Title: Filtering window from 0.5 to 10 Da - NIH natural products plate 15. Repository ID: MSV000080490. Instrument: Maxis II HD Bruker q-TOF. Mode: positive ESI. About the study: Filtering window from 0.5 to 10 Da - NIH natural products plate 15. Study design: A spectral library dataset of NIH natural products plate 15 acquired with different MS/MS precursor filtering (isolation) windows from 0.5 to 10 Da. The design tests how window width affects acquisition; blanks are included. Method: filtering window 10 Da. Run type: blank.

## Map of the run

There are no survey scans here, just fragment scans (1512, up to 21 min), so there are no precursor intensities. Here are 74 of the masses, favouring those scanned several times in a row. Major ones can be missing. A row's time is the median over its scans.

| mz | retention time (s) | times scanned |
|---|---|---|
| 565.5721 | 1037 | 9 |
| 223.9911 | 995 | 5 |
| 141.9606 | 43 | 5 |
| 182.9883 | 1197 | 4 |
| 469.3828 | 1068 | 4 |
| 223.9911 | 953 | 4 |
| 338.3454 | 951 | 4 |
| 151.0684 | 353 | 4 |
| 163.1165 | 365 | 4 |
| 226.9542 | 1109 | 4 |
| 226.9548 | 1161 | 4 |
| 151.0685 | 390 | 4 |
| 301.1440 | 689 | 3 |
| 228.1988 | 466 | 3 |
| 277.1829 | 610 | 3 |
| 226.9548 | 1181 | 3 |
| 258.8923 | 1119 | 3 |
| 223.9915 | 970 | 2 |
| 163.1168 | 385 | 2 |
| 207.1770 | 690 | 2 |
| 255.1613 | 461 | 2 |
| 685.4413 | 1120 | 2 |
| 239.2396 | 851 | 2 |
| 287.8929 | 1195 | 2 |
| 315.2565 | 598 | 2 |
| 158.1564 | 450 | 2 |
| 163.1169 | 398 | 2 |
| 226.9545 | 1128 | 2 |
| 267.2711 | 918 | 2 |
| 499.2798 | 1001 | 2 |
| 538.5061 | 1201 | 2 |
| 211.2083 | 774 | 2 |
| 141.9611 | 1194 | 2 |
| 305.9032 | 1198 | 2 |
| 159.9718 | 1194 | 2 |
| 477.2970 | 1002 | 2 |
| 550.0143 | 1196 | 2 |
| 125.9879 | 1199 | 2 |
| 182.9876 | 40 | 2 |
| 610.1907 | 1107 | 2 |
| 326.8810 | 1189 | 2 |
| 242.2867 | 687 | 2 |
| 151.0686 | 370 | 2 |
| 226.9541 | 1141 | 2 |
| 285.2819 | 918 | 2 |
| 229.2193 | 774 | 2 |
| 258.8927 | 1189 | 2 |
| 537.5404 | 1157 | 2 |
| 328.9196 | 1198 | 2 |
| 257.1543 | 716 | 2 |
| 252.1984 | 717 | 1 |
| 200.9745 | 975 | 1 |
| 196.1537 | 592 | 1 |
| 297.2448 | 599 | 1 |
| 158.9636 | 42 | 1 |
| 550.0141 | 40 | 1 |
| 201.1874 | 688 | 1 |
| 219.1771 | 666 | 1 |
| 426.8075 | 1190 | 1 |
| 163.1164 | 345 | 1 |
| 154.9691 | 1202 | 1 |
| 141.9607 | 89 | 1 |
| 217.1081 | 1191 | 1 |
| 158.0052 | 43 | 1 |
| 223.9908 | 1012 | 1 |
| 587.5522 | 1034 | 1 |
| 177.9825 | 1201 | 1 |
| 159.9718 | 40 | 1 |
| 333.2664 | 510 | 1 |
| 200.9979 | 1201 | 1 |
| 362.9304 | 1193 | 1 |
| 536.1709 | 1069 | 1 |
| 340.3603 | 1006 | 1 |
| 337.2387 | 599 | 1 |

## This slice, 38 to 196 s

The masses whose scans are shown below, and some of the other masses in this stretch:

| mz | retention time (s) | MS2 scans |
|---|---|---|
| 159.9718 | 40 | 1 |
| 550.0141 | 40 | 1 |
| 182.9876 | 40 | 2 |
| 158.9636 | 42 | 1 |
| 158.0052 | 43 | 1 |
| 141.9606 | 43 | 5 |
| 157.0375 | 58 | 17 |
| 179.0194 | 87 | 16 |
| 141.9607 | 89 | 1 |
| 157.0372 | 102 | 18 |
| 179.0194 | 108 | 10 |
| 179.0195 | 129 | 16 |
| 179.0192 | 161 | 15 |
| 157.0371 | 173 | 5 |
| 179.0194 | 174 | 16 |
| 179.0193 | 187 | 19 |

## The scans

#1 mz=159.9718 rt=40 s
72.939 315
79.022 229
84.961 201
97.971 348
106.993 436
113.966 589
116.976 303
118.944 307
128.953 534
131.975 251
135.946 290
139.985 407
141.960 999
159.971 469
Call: Mass differences fit H2O to 141.960, CH2O2 to 113.966.

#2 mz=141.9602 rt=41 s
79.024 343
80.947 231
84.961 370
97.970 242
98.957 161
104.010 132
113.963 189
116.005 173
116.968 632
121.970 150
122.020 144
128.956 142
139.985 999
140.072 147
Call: Reads as inorganic or metal-containing ion. This scan alone may not settle the call. Estimated probability 0.78.

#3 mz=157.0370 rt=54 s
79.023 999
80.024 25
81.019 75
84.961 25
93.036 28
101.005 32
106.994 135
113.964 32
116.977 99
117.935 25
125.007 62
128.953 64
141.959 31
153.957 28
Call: Composition C4H13O2S2+; not identified further. Estimated probability 0.97.
Peak assignments:
  m/z 79.023 C2H7OS+ loss of C2H6OS

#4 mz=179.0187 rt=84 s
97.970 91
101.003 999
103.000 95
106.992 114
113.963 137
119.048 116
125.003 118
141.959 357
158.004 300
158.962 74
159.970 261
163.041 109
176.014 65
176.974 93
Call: Composition C4H12NaO2S2+; not identified further. This ion alone may not settle the call.

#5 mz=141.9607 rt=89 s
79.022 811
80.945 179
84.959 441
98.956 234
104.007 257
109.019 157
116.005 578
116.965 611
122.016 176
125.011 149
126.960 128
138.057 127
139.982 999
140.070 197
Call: Not annotated.

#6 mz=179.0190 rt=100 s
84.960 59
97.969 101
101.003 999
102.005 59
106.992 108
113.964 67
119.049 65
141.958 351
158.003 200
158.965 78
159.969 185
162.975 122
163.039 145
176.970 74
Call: Composition C4H12NaO2S2+; not identified further. This ion alone may not settle the call. Estimated probability 0.94.
Peak assignments:
  m/z 101.003 C2H6NaOS+ loss of C2H6OS

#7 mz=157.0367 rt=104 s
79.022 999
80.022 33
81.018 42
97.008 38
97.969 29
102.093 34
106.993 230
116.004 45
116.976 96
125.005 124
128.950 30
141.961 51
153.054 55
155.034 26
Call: Ion formula probably C4H13O2S2+. This spectrum alone may not be enough to confirm it. Estimated probability 0.54.
Peak assignments:
  m/z 79.022 C2H7OS+ loss of C2H6OS

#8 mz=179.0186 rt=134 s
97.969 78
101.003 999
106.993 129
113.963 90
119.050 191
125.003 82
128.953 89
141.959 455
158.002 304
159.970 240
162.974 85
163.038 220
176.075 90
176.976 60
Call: Composition C4H12NaO2S2+; not identified further. This ion alone may not settle the call.

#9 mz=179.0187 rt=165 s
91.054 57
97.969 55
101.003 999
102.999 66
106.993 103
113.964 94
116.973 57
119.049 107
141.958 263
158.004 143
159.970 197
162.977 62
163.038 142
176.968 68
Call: Composition C4H12NaO2S2+; not identified further. This ion alone may not settle the call. Estimated probability 0.92.
Peak assignments:
  m/z 101.003 C2H6NaOS+ loss of C2H6OS

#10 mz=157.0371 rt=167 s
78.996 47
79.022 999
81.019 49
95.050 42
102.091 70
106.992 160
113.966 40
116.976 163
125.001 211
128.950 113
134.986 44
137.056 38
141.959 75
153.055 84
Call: Ion formula probably C4H13O2S2+. This spectrum alone may not be enough to confirm it. Estimated probability 0.53.
Peak assignments:
  m/z 79.022 C2H7OS+ loss of C2H6OS

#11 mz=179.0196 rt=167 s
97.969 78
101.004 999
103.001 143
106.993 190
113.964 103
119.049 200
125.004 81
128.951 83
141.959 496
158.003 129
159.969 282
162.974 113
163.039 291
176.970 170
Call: Ion formula probably C4H12NaO2S2+. This ion alone may not settle the call.

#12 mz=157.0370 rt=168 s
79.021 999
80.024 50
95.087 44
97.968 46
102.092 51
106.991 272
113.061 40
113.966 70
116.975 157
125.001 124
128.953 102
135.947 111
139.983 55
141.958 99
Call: Ion formula probably C4H13O2S2+. This scan alone may not settle the call. Estimated probability 0.81.
Peak assignments:
  m/z 79.021 C2H7OS+ loss of C2H6OS

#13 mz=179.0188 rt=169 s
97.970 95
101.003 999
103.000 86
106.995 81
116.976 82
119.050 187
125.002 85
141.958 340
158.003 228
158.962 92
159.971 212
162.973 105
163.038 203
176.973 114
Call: Ion formula probably C4H12NaO2S2+. This ion alone may not settle the call.

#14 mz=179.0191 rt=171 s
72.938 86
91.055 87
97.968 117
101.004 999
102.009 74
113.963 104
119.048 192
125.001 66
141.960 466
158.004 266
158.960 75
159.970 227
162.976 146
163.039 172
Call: Ion formula probably C4H12NaO2S2+. This ion alone may not settle the call.

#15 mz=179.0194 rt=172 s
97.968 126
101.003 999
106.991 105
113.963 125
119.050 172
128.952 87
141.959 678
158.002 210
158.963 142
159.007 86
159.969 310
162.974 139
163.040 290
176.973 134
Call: Ion formula probably C4H12NaO2S2+. This ion alone may not settle the call.

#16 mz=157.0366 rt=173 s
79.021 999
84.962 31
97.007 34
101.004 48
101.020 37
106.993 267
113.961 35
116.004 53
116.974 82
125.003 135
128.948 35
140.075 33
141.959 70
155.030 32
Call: Ion formula probably C4H13O2S2+. This spectrum alone may not be enough to confirm it. Estimated probability 0.57.
Peak assignments:
  m/z 79.021 C2H7OS+ loss of C2H6OS

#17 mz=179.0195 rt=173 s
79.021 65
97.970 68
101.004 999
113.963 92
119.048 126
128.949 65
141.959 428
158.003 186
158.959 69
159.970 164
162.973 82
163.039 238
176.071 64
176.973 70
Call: Ion formula probably C4H12NaO2S2+. This ion alone may not settle the call.

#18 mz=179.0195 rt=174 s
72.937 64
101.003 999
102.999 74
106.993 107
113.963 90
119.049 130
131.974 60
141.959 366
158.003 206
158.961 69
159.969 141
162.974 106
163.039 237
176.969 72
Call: Ion formula probably C4H12NaO2S2+. This ion alone may not settle the call.

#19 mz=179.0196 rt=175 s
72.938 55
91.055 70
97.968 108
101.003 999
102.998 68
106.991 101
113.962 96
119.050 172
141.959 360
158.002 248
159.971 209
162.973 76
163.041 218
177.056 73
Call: Ion formula probably C4H12NaO2S2+. This ion alone may not settle the call.

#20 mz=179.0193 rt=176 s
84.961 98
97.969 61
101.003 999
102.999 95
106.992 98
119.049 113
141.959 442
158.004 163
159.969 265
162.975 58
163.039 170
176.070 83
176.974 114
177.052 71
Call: Ion formula probably C4H12NaO2S2+. This ion alone may not settle the call.

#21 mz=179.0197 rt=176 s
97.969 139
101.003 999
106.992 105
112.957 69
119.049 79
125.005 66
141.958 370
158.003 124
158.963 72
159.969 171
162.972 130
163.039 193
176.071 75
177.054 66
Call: Ion formula probably C4H12NaO2S2+. This ion alone may not settle the call.

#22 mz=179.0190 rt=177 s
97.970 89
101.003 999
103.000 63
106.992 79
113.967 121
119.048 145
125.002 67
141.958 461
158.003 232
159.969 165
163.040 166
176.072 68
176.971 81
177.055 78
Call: Composition C4H12NaO2S2+; not identified further. This ion alone may not settle the call.

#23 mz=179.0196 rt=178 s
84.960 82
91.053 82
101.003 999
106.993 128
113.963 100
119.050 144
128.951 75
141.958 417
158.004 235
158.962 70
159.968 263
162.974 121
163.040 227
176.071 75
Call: Composition C4H12NaO2S2+; not identified further. This ion alone may not settle the call.

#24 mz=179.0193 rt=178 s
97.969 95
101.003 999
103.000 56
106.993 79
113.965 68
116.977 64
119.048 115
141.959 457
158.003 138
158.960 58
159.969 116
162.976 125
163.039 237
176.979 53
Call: Ion formula probably C4H12NaO2S2+. This ion alone may not settle the call.

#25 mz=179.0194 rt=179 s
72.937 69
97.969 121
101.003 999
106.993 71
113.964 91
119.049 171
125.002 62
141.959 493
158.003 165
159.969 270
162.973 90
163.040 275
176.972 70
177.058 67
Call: Ion formula probably C4H12NaO2S2+. This ion alone may not settle the call.

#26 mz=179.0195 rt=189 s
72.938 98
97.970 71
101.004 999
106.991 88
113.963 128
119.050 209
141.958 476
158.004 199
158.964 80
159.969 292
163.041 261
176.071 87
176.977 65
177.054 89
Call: Ion formula probably C4H12NaO2S2+. This ion alone may not settle the call.

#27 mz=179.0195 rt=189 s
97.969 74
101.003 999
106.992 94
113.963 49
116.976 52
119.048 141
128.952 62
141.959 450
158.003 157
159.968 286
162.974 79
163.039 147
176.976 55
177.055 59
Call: Ion formula probably C4H12NaO2S2+. This ion alone may not settle the call.

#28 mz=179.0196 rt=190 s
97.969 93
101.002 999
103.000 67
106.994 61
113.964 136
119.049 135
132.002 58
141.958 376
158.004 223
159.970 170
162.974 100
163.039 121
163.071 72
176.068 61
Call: Ion formula probably C4H12NaO2S2+. This ion alone may not settle the call.

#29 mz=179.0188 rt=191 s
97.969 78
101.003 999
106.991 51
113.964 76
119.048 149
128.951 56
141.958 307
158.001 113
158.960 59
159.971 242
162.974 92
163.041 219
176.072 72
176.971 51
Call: Composition C4H12NaO2S2+; not identified further. This ion alone may not settle the call.

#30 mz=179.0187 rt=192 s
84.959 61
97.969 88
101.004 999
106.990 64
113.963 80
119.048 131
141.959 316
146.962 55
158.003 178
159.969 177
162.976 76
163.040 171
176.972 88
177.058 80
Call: Ion formula probably C4H12NaO2S2+. This ion alone may not settle the call. Estimated probability 0.84.
Peak assignments:
  m/z 101.004 C2H6NaOS+ loss of C2H6OS

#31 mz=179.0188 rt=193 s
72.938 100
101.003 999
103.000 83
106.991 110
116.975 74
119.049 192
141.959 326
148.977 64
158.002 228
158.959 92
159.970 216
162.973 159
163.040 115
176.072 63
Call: Composition C4H12NaO2S2+; not identified further. This ion alone may not settle the call.

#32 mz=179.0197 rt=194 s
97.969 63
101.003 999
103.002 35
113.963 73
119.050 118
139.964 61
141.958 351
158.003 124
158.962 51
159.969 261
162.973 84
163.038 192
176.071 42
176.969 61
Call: Ion formula probably C4H12NaO2S2+. This ion alone may not settle the call.

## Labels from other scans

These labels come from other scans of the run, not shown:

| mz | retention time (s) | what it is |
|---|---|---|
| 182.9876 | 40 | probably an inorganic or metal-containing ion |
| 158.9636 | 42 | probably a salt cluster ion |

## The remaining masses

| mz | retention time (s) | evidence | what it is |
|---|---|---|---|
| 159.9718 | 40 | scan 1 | no label |
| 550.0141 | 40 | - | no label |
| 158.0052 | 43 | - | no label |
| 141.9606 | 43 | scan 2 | probably an inorganic or metal-containing ion |
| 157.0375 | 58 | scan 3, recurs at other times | C4H13O2S2+ (perhaps background, or a peak's tail) |
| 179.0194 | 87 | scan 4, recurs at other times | probably C4H12NaO2S2+ (perhaps background, or a peak's tail) |
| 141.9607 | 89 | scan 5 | no label |
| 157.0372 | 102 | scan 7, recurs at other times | tentatively C4H13O2S2+ (perhaps background, or a peak's tail) |
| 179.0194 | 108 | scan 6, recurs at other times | probably C4H12NaO2S2+ (perhaps background, or a peak's tail) |
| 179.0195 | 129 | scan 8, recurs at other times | probably C4H12NaO2S2+ (perhaps background, or a peak's tail) |
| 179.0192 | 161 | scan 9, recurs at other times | probably C4H12NaO2S2+ (perhaps background, or a peak's tail) |
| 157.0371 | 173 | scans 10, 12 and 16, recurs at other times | tentatively C4H13O2S2+ (perhaps background, or a peak's tail) |
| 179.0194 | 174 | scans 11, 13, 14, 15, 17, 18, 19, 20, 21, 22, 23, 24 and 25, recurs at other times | tentatively C4H12NaO2S2+ (perhaps background, or a peak's tail) |
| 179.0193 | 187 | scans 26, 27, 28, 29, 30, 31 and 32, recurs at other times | tentatively C4H12NaO2S2+ (perhaps background, or a peak's tail) |